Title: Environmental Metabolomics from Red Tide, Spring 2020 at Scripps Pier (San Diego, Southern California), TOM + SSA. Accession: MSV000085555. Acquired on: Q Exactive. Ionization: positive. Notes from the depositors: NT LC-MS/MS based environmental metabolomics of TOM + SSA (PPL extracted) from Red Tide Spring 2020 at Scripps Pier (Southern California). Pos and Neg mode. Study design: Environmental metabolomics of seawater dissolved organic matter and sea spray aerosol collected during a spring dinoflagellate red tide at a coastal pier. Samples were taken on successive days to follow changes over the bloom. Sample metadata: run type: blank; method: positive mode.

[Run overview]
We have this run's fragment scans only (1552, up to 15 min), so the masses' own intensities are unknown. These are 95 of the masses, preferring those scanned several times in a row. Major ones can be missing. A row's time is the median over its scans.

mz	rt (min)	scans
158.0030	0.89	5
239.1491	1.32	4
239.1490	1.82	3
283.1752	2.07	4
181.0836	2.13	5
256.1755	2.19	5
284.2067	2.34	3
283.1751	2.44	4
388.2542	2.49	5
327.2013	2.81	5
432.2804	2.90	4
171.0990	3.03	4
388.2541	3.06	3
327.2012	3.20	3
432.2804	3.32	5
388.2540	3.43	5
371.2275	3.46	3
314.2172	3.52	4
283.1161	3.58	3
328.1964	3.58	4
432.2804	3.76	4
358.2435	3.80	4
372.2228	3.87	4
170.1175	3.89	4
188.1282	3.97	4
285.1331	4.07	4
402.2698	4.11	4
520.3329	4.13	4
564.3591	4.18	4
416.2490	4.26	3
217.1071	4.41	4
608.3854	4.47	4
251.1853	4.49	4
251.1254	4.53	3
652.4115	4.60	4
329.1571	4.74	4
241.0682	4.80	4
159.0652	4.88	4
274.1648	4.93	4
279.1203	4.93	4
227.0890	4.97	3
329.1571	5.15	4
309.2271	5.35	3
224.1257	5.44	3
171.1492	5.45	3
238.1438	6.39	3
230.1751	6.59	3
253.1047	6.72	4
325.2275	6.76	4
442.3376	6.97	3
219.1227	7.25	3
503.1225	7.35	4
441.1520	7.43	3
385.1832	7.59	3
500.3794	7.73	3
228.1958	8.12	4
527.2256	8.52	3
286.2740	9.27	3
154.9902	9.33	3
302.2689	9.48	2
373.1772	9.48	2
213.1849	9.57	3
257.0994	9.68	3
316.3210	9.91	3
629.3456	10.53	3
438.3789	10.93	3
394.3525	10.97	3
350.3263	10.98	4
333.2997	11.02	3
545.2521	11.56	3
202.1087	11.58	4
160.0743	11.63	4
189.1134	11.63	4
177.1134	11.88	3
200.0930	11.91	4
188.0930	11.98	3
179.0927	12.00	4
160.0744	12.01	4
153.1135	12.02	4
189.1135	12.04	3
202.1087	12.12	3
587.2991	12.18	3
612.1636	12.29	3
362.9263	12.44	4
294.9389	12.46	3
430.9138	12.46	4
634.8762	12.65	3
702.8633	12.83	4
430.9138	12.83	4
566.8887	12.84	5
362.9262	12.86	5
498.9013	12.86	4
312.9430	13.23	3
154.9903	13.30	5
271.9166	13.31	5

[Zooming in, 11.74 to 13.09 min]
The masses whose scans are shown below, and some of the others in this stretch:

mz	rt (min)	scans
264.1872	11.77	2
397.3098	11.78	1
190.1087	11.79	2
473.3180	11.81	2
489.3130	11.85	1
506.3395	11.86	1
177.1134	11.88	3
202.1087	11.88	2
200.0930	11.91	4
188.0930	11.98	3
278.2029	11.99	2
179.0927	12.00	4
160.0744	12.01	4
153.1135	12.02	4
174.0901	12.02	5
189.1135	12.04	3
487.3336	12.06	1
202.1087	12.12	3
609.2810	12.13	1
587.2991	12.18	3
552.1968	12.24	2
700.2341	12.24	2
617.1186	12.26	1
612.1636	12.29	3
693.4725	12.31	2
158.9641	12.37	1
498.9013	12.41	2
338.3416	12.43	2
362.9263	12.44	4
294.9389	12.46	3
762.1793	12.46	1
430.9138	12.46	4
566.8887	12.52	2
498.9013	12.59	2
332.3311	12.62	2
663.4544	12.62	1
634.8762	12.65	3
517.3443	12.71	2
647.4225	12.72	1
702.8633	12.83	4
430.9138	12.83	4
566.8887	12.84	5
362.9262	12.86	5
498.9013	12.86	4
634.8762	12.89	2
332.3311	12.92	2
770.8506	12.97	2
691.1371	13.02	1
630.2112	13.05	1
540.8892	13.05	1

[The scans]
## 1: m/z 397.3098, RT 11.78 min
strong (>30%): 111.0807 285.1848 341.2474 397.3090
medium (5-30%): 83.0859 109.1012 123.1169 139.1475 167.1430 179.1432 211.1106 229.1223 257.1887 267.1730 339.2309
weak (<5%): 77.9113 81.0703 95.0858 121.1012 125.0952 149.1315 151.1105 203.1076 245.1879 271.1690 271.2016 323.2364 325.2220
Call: Ion formula probably C27H41O2+. (p = 0.85).
Peak formulas, by exact mass:
  397.3090 C27H41O2+ precursor
  285.1848 C19H25O2+
  229.1223 C15H17O2+
  179.1432 C12H19O+
  167.1430 C11H19O+
  123.1169 C9H15+
  121.1012 C9H13+
  111.0807 C7H11O+
  109.1012 C8H13+
  95.0858 C7H11+
  83.0859 C6H11+

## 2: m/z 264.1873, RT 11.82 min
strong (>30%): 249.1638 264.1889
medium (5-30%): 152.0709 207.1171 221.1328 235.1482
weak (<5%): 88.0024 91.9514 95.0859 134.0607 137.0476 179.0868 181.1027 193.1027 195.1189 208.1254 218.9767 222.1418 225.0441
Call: Precursor loses C4H8 to 208.1254.

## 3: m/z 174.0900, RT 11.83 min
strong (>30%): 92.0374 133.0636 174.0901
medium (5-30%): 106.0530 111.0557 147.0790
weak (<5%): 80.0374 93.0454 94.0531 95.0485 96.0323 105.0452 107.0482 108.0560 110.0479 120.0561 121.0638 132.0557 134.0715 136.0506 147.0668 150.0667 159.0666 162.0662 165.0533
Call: Precursor loses HCN to 147.0790. Low-mass fragments fit 134.0715 C7H8N3+, 132.0557 C7H6N3+.

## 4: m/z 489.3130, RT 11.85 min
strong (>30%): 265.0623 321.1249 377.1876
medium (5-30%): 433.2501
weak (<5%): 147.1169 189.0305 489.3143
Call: Likely formula C29H45O4P ([M+H]+, ion C29H46O4P+).

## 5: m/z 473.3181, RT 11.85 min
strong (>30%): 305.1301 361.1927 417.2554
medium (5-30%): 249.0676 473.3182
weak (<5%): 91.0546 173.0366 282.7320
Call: Likely formula C29H45O3P ([M+H]+, ion C29H46O3P+). (p = 0.92). Class: Benzene and substituted derivatives.
Structure candidates for C29H45O3P [M+H]+, most likely first:
  CC(C)(C)c1ccc(OP(C)(=O)Oc2ccc(C(C)(C)C)cc2C(C)(C)C)c(C(C)(C)C)c1 0.25
  bis(2,4-ditert-butylphenyl) methyl phosphite, COP(Oc1ccc(C(C)(C)C)cc1C(C)(C)C)Oc1ccc(C(C)(C)C)cc1C(C)(C)C 0.14
  Cc1cc(C(C)(C)C)c(OP(O)Oc2ccc(C(C)(C)C)cc2C(C)(C)C)c(C(C)(C)C)c1 0.11
  not listed 0.50
Peak formulas, by exact mass:
  473.3182 C29H46O3P+ precursor
  417.2554 C25H38O3P+ (loss of C4H8)
  305.1301 C17H22O3P+
  249.0676 C13H14O3P+

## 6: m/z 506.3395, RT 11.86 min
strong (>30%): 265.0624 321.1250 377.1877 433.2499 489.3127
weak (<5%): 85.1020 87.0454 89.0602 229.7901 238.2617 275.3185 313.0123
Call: Comes out with scan 4, and the two masses fit one molecule, C29H45O4P, as [M+H]+ there and [M+NH4]+ here. [M+NH4]+ of C29H45O4P; best candidate, uncertain: bis(2,4-ditert-butylphenyl) methyl phosphate, COP(=O)(Oc1ccc(C(C)(C)C)cc1C(C)(C)C)Oc1ccc(C(C)(C)C)cc1C(C)(C)C.

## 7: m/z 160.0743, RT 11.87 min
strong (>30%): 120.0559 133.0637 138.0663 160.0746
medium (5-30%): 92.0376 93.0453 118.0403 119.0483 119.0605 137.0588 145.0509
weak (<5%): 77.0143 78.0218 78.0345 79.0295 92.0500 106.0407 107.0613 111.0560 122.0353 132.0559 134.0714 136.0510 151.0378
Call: Precursor loses HCN to 133.0637. Low-mass fragments fit 145.0509 C7H5N4+, 120.0559 C6H6N3+, 119.0605 C7H7N2+, 118.0403 C6H4N3+, 93.0453 C5H5N2+.

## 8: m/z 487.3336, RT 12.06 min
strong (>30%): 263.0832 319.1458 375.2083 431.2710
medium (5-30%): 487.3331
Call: Likely formula C30H47O3P ([M+H]+, ion C30H48O3P+).

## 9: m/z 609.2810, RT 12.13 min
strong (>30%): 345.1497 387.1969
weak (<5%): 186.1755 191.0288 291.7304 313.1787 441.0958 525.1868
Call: Tentative formulas, best first: C36H42NaO7+, score 0.08.

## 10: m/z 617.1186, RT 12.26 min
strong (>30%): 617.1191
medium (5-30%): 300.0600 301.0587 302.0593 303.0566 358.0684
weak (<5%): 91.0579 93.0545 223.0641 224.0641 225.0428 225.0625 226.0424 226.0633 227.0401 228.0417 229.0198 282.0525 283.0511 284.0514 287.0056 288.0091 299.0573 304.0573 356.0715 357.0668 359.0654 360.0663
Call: Low-mass fragments fit 93.0545 C3H9O3+.

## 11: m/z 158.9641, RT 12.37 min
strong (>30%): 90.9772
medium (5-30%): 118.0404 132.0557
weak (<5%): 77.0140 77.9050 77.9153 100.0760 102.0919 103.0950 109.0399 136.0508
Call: No annotation.

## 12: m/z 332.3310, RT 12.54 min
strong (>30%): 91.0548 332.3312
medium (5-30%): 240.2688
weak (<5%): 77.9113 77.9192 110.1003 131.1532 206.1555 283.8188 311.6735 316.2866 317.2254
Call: Tentatively Benzyl-dimethyl-tetradecylammonium, CCCCCCCCCCCCCC[N+](C)(C)Cc1ccccc1 or a related isomer (C23H42N, [M]+). (p = 0.65). Class: Benzene and substituted derivatives.
Peak formulas, by exact mass:
  332.3312 C23H42N+ precursor
  240.2688 C16H34N+ (loss of C7H8)
  91.0548 C7H7+

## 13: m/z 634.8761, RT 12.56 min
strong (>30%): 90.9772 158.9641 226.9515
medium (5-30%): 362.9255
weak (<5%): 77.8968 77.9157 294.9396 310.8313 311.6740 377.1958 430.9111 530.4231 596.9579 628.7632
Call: Likely salt cluster ion. (p = 0.80)

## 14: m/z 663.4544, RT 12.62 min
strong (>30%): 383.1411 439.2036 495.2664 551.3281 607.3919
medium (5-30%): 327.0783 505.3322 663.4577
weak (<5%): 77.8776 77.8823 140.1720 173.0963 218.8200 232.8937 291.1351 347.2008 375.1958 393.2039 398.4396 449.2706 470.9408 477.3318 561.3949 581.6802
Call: [M+H]+ of C42H63O4P, probably Tris(2,4-di-tert-butylphenyl)phosphate, CC(C)(C)c1ccc(OP(=O)(Oc2ccc(C(C)(C)C)cc2C(C)(C)C)Oc2ccc(C(C)(C)C)cc2C(C)(C)C)c(C(C)(C)C)c1. (p = 0.76). Class: Organic phosphoric acids and derivatives.
Structure candidates for C42H63O4P [M+H]+, most likely first:
  Tris(2,4-di-tert-butylphenyl)phosphate, CC(C)(C)c1ccc(OP(=O)(Oc2ccc(C(C)(C)C)cc2C(C)(C)C)Oc2ccc(C(C)(C)C)cc2C(C)(C)C)c(C(C)(C)C)c1 0.76
  tris(3,5-ditert-butylphenyl) phosphate, CC(C)(C)c1cc(OP(=O)(Oc2cc(C(C)(C)C)cc(C(C)(C)C)c2)Oc2cc(C(C)(C)C)cc(C(C)(C)C)c2)cc(C(C)(C)C)c1 0.04
  not listed 0.20
Peak formulas, by exact mass:
  663.4577 C42H64O4P+ precursor
  607.3919 C38H56O4P+ (loss of C4H8)
  495.2664 C30H40O4P+
  439.2036 C26H32O4P+
  383.1411 C22H24O4P+
  327.0783 C18H16O4P+

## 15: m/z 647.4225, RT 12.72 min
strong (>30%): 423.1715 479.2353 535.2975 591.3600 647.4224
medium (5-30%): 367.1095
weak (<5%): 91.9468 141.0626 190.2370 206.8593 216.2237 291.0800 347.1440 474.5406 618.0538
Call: Tentative formulas, best first: C30H63O14+, score 0.76. Top candidate: [M+H]+ of C30H62O14. Assuming C30H63O14+: fragments: 591.3600 C26H55O14+, 535.2975 C22H47O14+, 479.2353 C18H39O14+, 423.1715 C14H31O14+, 367.1095 C10H23O14+.

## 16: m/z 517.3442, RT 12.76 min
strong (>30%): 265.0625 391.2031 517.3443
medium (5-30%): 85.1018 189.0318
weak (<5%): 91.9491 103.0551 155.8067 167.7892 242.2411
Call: Ion formula probably C31H50O4P+. (p = 0.88). Class: Organic phosphoric acids and derivatives.
Peak formulas, by exact mass:
  517.3443 C31H50O4P+ precursor
  265.0625 C13H14O4P+
  189.0318 C7H10O4P+
  85.1018 C6H13+

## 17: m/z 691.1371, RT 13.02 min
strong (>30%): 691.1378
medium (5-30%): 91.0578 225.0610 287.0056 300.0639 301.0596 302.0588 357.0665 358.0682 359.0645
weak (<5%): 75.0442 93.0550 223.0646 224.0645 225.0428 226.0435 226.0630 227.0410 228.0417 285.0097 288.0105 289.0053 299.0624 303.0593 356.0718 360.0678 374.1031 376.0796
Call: Low-mass fragments fit 93.0550 C3H9O3+, 75.0442 C3H7O2+.

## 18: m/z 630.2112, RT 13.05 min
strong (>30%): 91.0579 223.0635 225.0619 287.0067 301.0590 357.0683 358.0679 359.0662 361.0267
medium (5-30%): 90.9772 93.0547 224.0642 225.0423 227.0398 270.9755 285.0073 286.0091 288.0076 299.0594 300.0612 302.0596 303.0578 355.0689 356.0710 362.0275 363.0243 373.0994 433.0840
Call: Low-mass fragments fit 93.0547 C3H9O3+.

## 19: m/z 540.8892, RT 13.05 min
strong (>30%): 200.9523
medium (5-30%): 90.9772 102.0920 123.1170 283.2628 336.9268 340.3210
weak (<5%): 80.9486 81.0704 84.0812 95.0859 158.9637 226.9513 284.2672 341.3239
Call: Likely inorganic or metal-containing ion. (p = 0.80)

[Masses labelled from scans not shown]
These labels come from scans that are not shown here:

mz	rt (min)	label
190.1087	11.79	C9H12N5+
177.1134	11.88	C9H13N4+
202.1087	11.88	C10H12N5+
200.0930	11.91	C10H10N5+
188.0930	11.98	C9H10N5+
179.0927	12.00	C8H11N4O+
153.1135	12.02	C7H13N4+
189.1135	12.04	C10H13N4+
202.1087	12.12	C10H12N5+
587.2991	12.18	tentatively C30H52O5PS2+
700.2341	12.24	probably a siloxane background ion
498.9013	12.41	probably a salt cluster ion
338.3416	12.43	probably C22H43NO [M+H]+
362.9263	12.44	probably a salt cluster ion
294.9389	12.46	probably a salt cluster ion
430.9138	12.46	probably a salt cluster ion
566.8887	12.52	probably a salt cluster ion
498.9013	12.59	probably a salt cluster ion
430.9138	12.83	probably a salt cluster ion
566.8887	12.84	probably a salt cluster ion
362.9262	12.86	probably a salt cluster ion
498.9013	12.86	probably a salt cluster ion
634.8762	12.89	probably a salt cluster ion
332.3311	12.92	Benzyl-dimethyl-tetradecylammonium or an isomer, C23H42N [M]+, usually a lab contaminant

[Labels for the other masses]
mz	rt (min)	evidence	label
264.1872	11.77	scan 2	unassigned
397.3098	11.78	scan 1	tentatively C27H41O2+
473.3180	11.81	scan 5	probably C29H45O3P [M+H]+
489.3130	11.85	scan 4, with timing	probably [M+H]+ of the molecule that gives 506.3395 (tentatively bis(2,4-ditert-butylphenyl) methyl phosphate), usually a lab contaminant
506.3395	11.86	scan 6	tentatively bis(2,4-ditert-butylphenyl) methyl phosphate, C29H45O4P [M+NH4]+, usually a lab contaminant
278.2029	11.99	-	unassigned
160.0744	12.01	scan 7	unassigned
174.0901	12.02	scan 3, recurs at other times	unassigned (perhaps background, or a peak's tail)
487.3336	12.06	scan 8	probably C30H47O3P [M+H]+
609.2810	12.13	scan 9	unassigned
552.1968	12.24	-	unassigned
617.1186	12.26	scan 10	unassigned
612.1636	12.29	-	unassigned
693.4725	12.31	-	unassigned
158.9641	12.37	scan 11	unassigned
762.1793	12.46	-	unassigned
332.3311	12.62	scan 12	tentatively Benzyl-dimethyl-tetradecylammonium or an isomer, C23H42N [M]+, usually a lab contaminant
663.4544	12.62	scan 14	likely Tris(2,4-di-tert-butylphenyl)phosphate, C42H63O4P [M+H]+, usually a lab contaminant
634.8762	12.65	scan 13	probably a salt cluster ion
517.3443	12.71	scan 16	tentatively C31H50O4P+
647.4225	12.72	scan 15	unassigned
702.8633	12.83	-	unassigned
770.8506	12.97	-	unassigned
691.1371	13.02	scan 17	unassigned
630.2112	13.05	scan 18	unassigned
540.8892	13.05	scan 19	probably an inorganic or metal-containing ion

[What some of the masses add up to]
- At 11.86 min, 2 masses probably come from one molecule, tentatively bis(2,4-ditert-butylphenyl) methyl phosphate (C29H45O4P), usually a lab contaminant: 506.3395 [M+NH4]+ and 489.3130 [M+H]+.